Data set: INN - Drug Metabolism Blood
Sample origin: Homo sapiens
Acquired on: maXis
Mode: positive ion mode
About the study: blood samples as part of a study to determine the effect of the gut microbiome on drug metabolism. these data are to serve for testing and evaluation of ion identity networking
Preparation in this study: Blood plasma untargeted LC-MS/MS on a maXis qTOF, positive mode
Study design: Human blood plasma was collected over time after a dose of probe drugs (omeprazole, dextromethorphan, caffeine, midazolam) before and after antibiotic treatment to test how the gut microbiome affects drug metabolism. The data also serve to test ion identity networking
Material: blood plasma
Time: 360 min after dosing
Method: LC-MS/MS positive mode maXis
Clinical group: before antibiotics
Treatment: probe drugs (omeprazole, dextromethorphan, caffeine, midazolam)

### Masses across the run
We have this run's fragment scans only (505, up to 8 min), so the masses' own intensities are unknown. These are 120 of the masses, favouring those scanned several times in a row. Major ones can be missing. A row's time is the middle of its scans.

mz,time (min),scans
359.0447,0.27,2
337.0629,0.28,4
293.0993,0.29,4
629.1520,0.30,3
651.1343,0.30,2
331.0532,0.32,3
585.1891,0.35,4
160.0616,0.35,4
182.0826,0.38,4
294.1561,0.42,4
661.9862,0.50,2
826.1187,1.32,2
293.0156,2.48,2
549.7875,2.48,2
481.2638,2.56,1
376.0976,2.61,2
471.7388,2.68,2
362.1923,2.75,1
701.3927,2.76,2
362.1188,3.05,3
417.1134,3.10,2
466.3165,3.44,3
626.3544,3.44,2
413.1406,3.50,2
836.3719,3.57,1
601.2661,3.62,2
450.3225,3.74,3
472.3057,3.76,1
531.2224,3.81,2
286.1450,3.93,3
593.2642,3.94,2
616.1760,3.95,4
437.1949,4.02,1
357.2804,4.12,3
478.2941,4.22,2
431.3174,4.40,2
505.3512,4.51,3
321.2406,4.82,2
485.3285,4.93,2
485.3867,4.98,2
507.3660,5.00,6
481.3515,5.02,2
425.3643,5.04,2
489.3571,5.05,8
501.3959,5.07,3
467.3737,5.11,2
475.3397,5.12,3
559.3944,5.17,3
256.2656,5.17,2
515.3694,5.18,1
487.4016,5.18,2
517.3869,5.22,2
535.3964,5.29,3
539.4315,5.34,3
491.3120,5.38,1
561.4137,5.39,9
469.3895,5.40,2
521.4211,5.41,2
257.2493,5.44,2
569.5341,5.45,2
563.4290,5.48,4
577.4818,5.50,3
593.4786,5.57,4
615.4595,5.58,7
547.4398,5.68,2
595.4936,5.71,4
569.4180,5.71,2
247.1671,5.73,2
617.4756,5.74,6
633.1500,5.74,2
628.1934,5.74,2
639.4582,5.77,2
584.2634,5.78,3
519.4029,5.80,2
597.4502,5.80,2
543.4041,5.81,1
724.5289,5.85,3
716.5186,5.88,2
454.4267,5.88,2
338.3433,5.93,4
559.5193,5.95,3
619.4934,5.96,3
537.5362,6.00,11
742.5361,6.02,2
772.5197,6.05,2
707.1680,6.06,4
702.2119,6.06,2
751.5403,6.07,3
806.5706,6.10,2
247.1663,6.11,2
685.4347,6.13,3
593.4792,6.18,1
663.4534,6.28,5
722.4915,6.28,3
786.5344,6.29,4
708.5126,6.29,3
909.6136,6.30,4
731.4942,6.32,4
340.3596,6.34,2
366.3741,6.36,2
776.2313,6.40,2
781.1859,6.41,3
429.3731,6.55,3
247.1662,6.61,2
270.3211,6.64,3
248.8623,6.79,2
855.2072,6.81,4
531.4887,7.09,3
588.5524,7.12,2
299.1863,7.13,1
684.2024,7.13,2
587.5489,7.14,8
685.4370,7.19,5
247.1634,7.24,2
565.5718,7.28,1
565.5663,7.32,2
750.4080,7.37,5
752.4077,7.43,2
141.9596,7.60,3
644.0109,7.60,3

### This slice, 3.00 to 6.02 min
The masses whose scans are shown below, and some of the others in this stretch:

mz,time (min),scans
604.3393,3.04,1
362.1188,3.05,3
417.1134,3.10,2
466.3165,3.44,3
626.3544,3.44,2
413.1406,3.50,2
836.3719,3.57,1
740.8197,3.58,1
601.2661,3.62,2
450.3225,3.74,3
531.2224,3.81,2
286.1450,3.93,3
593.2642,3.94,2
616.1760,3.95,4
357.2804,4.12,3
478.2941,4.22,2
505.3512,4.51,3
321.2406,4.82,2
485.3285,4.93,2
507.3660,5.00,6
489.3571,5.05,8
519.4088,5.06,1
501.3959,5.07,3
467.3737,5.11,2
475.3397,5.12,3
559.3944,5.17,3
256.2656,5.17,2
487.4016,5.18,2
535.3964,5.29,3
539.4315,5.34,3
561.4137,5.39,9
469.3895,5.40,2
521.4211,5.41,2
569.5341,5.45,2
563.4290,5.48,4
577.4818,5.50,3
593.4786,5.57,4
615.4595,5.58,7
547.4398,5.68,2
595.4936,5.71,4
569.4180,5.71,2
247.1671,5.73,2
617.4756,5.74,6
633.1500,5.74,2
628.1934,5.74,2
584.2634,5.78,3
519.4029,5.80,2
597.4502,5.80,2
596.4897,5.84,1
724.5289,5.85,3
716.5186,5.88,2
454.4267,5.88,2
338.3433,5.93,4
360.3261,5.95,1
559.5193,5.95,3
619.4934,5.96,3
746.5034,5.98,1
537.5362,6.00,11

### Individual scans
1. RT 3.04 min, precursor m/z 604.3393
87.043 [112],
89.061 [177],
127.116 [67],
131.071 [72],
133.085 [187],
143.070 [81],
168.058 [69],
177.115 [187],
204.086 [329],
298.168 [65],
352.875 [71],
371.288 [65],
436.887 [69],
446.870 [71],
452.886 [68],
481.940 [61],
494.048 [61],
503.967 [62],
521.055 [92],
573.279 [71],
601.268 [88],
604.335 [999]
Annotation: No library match. No confident formula. Small ions: 89.061 C4H9O2+, 87.043 C4H7O2+.

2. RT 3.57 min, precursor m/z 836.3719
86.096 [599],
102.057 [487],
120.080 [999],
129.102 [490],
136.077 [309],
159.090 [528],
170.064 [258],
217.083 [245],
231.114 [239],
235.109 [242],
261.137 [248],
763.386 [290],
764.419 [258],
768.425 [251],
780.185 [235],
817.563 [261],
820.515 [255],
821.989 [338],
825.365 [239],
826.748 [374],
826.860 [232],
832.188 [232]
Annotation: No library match. No confident formula. Small ions: 102.057 C4H8NO2+, 86.096 C5H12N+.

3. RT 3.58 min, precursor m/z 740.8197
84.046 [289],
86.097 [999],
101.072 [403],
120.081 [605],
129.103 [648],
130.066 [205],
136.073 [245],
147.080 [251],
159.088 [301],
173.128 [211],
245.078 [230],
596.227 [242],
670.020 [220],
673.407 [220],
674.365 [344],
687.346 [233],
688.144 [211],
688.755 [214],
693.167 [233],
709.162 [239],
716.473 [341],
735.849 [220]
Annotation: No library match. No confident formula. Small ions: 101.072 C4H9N2O+, 86.097 C5H12N+.

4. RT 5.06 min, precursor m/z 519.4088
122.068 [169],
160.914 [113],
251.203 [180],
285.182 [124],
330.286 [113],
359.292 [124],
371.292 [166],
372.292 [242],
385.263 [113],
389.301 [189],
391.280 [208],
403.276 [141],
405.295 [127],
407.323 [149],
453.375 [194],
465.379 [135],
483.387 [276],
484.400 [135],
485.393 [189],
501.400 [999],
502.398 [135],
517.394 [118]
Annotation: Best ion formula, uncertain: C32H55O5+. A better scan would help confirm this. (p = 0.85).
Annotated peaks:
  501.400 = C32H53O4+ loss of H2O
  483.387 = C32H51O3+ loss of 2 H2O
  453.375 = C31H49O2+
  391.280 = C24H39O4+ loss of C8H16O
  389.301 = C25H41O3+ loss of C7H14O2
  371.292 = C25H39O2+ loss of C7H16O3
  359.292 = C24H39O2+ loss of C8H16O3
  285.182 = C19H25O2+
  251.203 = C16H27O2+

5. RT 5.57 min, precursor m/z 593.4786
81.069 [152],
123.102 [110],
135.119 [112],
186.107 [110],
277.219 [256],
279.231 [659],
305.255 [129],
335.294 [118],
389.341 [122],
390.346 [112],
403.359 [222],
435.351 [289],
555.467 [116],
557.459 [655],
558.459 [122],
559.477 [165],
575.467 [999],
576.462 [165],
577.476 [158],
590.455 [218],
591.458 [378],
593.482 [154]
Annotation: Best ion formula, uncertain: C36H65O6+. (p = 0.79).
Annotated peaks:
  593.482 = C36H65O6+ (precursor)
  575.467 = C36H63O5+ loss of H2O
  557.459 = C36H61O4+ loss of 2 H2O
  555.467 = C33H63O6+ loss of C3H2
  435.351 = C27H47O4+ loss of C9H18O2
  403.359 = C27H47O2+ loss of C9H18O4
  389.341 = C26H45O2+
  335.294 = C22H39O2+
  279.231 = C18H31O2+
  277.219 = C18H29O2+
  135.119 = C10H15+
  81.069 = C6H9+

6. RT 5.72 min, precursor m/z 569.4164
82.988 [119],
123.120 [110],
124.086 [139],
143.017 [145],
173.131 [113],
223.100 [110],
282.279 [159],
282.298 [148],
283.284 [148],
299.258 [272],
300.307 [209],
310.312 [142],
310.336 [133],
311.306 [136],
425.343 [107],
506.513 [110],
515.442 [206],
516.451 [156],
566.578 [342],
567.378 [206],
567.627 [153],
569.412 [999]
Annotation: Best ion formula, uncertain: C34H58NaO5+. Another ion of the same compound would help confirm this. Some main peaks are unassigned, so the spectrum may be mixed.

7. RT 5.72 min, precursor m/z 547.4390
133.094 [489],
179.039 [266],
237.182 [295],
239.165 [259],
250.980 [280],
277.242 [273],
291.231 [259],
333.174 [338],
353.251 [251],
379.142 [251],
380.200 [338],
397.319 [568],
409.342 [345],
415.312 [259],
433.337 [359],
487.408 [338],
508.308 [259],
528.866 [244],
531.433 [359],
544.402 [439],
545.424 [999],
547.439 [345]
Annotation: Best ion formula, uncertain: C34H59O5+. A better scan would help confirm this. Some main peaks are unassigned, so the spectrum may be mixed.

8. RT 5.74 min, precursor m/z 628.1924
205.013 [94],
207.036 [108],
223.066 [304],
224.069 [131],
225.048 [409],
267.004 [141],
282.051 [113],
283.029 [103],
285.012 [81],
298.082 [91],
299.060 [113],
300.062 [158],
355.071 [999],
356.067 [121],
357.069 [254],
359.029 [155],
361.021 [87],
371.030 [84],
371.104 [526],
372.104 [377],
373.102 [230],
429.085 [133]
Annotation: Likely siloxane background ion. (p = 0.95)

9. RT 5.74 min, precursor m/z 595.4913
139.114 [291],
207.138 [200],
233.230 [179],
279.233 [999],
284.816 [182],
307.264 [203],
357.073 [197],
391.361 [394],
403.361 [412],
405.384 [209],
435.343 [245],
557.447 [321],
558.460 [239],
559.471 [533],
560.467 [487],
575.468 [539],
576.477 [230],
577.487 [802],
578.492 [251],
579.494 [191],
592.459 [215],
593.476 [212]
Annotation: Best ion formula, uncertain: C36H67O6+.

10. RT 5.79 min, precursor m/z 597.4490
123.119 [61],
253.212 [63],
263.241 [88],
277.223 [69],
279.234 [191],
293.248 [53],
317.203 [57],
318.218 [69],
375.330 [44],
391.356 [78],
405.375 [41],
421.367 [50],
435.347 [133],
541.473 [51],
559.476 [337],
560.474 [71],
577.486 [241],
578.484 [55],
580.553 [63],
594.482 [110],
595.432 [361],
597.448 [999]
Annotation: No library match. No confident formula. Small ions: 123.119 C9H15+.

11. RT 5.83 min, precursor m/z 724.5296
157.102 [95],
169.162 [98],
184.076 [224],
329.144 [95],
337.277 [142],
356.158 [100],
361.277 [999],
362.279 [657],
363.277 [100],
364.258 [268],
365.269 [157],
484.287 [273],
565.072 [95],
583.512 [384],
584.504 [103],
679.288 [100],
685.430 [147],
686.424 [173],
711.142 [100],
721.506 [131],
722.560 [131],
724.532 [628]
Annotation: The ion is C41H75NO7P+. (p = 0.97). Likely class: Glycerophospholipids.
Annotated peaks:
  724.532 = C41H75NO7P+ (precursor)
  584.504 = C38H66NO3+ loss of C3H9O4P
  583.512 = C39H67O3+ loss of C2H8NO4P
  484.287 = C25H43NO6P+
  365.269 = C22H37O4+
  364.258 = C18H39NO4P+
  362.279 = C19H41NO3P+
  157.102 = C12H13+

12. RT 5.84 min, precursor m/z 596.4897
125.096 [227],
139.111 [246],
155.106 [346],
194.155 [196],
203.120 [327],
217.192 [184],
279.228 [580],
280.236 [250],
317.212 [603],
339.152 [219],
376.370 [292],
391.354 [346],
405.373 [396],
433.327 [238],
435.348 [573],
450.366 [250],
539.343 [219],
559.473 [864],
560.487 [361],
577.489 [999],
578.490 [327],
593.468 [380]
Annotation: Best ion formula, uncertain: C36H67O6+. What was isolated is the M+1 isotope of that ion. (p = 0.52)

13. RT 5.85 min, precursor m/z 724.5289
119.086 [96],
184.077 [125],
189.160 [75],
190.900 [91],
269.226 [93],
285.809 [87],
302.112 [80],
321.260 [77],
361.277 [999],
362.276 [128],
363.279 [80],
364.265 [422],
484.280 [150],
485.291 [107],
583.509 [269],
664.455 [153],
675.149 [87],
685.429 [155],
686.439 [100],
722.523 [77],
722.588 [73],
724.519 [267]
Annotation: The ion is C41H75NO7P+. (p = 0.98). Likely class: Glycerophospholipids.
Annotated peaks:
  724.519 = C41H75NO7P+ (precursor)
  583.509 = C39H67O3+ loss of C2H8NO4P
  484.280 = C25H43NO6P+
  269.226 = C20H29+
  184.077 = C12H10NO+
  119.086 = C9H11+

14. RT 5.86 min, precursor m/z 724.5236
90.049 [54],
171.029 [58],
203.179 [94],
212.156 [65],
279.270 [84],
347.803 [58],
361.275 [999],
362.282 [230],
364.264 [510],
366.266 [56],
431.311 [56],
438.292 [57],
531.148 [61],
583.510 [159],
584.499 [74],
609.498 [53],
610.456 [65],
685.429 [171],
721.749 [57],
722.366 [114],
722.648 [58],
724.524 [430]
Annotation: Probably PE O-36:5, C41H74NO7P, as [M+H]+. (p = 0.74).
Annotated peaks:
  724.524 = C41H75NO7P+ (precursor)
  610.456 = C35H65NO5P+ loss of C6H10O2
  609.498 = C37H70O4P+ loss of C4H5NO3
  583.510 = C39H67O3+ loss of C2H8NO4P
  361.275 = C23H37O3+
  279.270 = C19H35O+
  203.179 = C15H23+

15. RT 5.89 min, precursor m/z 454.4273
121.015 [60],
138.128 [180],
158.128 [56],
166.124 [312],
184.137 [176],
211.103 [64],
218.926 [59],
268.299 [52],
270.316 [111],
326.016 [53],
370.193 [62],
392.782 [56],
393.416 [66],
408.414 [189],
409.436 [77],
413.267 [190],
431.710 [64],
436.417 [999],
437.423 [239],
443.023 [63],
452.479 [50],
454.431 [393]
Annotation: Best ion formula, uncertain: C28H56NO3+. (p = 0.59).
Annotated peaks:
  436.417 = C28H54NO2+ loss of H2O
  270.316 = C18H40N+ loss of C10H16O3
  268.299 = C18H38N+ loss of C10H18O3
  166.124 = C10H16NO+
  138.128 = C9H16N+

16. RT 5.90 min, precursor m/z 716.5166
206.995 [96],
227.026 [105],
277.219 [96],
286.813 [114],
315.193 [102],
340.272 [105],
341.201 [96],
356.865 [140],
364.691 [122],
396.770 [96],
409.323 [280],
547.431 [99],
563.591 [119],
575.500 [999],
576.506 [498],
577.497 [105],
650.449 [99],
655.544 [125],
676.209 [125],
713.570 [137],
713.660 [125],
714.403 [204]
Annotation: Probably PE 34:2, C39H74NO8P, as [M+H]+. (p = 0.74).
Annotated peaks:
  650.449 = C37H65NO6P+
  577.497 = C33H70O5P+ loss of C6H5NO3
  575.500 = C37H67O4+ loss of C2H8NO4P
  547.431 = C34H59O5+
  277.219 = C18H29O2+

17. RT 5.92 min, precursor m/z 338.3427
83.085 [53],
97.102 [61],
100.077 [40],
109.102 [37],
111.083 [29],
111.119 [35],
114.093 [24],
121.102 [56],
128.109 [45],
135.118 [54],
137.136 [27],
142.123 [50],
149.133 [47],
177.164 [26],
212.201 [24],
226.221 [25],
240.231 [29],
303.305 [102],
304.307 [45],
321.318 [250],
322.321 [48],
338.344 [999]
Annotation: Tentatively the lipid FA 22:1 amide (C22H43NO, [M+H]+). (p = 0.50).
Annotated peaks:
  338.344 = C22H44NO+ (precursor)
  321.318 = C22H41O+ loss of NH3
  303.305 = C22H39+ loss of H2O + NH3
  240.231 = C15H30NO+ loss of C7H14
  212.201 = C13H26NO+ loss of C9H18
  177.164 = C13H21+
  149.133 = C11H17+
  142.123 = C8H16NO+ loss of C14H28
  135.118 = C10H15+
  128.109 = C7H14NO+
  121.102 = C9H13+
  114.093 = C6H12NO+
  109.102 = C8H13+
  100.077 = C5H10NO+
  97.102 = C7H13+
  83.085 = C6H11+

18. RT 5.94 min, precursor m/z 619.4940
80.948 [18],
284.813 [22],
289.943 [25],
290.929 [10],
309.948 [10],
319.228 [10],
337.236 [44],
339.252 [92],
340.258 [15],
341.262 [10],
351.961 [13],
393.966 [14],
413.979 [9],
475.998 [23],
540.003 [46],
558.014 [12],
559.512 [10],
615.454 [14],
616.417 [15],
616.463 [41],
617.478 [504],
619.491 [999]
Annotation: Best ion formula, uncertain: C36H68NaO6+. Another ion of the same compound would help confirm this.

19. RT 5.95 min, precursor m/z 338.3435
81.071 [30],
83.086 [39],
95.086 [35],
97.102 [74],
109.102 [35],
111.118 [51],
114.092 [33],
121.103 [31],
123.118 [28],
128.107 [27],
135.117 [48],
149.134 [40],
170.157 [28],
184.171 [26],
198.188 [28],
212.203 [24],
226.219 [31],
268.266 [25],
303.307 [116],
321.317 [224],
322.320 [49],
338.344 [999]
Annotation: C22H43NO, seen as [M+H]+: FA 22:1 amide. Compound class: fatty acid amide.
Annotated peaks:
  338.344 = C22H44NO+ (precursor)
  321.317 = C22H41O+ loss of NH3
  303.307 = C22H39+ loss of H2O + NH3
  268.266 = C17H34NO+ loss of C5H10
  212.203 = C13H26NO+ loss of C9H18
  184.171 = C11H22NO+ loss of C11H22
  149.134 = C11H17+
  135.117 = C10H15+
  128.107 = C7H14NO+
  123.118 = C9H15+
  121.103 = C9H13+
  114.092 = C6H12NO+
  111.118 = C8H15+
  109.102 = C8H13+
  97.102 = C7H13+
  95.086 = C7H11+
  83.086 = C6H11+
  81.071 = C6H9+

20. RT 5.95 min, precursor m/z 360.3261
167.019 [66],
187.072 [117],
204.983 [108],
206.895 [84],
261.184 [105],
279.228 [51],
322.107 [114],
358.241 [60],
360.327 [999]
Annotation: Comes out with scan 19, and together they fit one molecule, C22H43NO, as [M+H]+ there and [M+Na]+ here. The ion is then C22H43NNaO+.

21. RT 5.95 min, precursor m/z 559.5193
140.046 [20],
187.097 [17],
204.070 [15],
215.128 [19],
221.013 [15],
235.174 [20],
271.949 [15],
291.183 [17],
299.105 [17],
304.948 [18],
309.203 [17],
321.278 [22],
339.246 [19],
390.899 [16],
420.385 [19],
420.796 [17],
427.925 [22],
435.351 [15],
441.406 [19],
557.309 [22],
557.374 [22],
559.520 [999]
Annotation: Best ion formula, uncertain: C34H68N2NaO2+. Another ion of the same compound would help confirm this.

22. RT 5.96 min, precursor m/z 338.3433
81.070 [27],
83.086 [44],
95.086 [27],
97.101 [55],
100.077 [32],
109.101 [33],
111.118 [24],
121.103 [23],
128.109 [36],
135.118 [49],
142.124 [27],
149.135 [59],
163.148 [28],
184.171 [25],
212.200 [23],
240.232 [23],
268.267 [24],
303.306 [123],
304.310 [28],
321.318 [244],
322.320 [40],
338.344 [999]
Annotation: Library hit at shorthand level: FA 22:1 amide | C22H43NO | [M+H]+. The chain is known only by its carbons and double bonds. Belongs to fatty acid amide.
Annotated peaks:
  338.344 = C22H44NO+ (precursor)
  321.318 = C22H41O+ loss of NH3
  303.306 = C22H39+ loss of H2O + NH3
  240.232 = C15H30NO+ loss of C7H14
  212.200 = C13H26NO+ loss of C9H18
  184.171 = C11H22NO+ loss of C11H22
  163.148 = C12H19+
  142.124 = C8H16NO+ loss of C14H28
  135.118 = C10H15+
  121.103 = C9H13+
  111.118 = C8H15+
  109.101 = C8H13+
  100.077 = C5H10NO+
  97.101 = C7H13+
  95.086 = C7H11+
  83.086 = C6H11+
  81.070 = C6H9+

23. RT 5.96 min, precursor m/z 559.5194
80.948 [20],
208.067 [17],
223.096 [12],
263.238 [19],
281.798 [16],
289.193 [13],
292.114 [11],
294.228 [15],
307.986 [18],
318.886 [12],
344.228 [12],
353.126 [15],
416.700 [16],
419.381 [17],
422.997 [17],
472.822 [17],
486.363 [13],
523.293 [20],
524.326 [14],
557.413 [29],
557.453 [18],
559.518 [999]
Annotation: The ion is C34H68N2NaO2+. Another ion of the same compound would help confirm this.

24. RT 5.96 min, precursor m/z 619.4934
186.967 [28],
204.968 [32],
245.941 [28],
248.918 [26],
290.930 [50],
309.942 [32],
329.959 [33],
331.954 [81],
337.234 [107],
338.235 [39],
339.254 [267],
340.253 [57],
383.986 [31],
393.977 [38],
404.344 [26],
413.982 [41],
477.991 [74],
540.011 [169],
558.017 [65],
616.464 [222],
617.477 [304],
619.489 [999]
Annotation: Best ion formula, uncertain: C36H68NaO6+. Another ion of the same compound would help confirm this.

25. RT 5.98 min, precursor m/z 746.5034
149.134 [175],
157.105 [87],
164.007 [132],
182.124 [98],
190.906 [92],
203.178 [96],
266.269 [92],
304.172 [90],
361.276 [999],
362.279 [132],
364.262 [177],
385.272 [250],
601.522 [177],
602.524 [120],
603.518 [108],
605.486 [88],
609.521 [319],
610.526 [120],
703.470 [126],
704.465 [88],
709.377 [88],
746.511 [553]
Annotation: Tentatively the lipid PE O-38:8 (C43H72NO7P, [M+H]+). A better scan would help confirm this. (p = 0.50).
Annotated peaks:
  746.511 = C43H73NO7P+ (precursor)
  704.465 = C40H67NO7P+ loss of C3H6
  703.470 = C41H68O7P+ loss of C2H5N
  602.524 = C42H68NO+ loss of CH5O6P
  601.522 = C39H69O4+ loss of C4H4NO3P
  361.276 = C23H37O3+
  203.178 = C15H23+
  149.134 = C11H17+

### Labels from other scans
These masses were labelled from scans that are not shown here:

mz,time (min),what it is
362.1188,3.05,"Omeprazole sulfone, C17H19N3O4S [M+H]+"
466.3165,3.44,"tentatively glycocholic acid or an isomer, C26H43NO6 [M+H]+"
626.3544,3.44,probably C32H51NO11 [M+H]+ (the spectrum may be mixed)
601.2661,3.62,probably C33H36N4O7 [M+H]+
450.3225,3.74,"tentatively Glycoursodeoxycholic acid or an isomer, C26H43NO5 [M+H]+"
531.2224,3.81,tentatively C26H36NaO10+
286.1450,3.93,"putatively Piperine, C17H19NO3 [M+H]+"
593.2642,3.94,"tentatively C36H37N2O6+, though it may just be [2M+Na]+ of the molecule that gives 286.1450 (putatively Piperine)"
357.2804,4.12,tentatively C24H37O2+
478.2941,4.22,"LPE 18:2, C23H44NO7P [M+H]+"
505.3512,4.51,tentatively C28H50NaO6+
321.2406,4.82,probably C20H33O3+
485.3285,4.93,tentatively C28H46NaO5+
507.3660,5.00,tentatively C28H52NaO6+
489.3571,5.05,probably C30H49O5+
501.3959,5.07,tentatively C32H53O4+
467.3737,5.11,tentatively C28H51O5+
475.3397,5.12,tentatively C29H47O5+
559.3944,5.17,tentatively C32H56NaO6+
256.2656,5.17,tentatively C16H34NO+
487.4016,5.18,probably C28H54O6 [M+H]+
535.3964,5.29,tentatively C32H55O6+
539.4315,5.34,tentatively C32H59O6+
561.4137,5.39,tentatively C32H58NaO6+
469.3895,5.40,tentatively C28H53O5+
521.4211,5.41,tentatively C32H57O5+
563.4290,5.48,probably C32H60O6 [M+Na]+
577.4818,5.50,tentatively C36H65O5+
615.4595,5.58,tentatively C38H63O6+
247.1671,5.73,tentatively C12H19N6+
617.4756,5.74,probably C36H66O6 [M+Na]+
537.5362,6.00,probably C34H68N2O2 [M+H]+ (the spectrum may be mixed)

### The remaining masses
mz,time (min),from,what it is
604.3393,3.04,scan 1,not assigned
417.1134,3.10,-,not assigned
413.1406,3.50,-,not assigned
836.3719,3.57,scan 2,not assigned
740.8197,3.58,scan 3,not assigned
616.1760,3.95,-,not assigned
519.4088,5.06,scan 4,tentatively C32H55O5+
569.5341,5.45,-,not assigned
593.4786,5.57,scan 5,tentatively C36H65O6+
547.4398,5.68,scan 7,tentatively C34H59O5+ (the spectrum may be mixed)
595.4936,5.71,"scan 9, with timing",probably [M+H]+ of the molecule that gives 617.4756 (C36H66O6)
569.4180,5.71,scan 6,tentatively C34H58NaO5+ (the spectrum may be mixed)
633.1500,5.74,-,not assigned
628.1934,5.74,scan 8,probably a siloxane background ion
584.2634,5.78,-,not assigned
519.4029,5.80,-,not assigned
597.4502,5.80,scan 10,not assigned
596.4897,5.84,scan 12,perhaps an isotope peak of C36H67O6+
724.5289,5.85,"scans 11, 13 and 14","likely PE O-36:5, C41H74NO7P [M+H]+"
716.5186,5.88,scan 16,"likely PE 34:2, C39H74NO8P [M+H]+"
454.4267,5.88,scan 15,tentatively C28H56NO3+
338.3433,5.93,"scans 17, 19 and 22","putatively FA 22:1 amide, C22H43NO [M+H]+, usually a lab contaminant"
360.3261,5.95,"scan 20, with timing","probably [M+Na]+ of the molecule that gives 338.3433 (putatively FA 22:1 amide), usually a lab contaminant"
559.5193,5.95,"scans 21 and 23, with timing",probably [M+Na]+ of the molecule that gives 537.5362 (C34H68N2O2)
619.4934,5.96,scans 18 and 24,tentatively C36H68NaO6+
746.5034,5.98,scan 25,"tentatively PE O-38:8, C43H72NO7P [M+H]+"

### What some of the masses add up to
- At 5.74 min, 2 masses probably come from one molecule, C36H66O6: 617.4756 [M+Na]+ and 595.4936 [M+H]+.
- At 5.93 min, 2 masses probably come from one molecule, putatively FA 22:1 amide (C22H43NO), usually a lab contaminant: 338.3433 [M+H]+ and 360.3261 [M+Na]+.
- At 6.00 min, 2 masses probably come from one molecule, C34H68N2O2: 537.5362 [M+H]+ and 559.5193 [M+Na]+.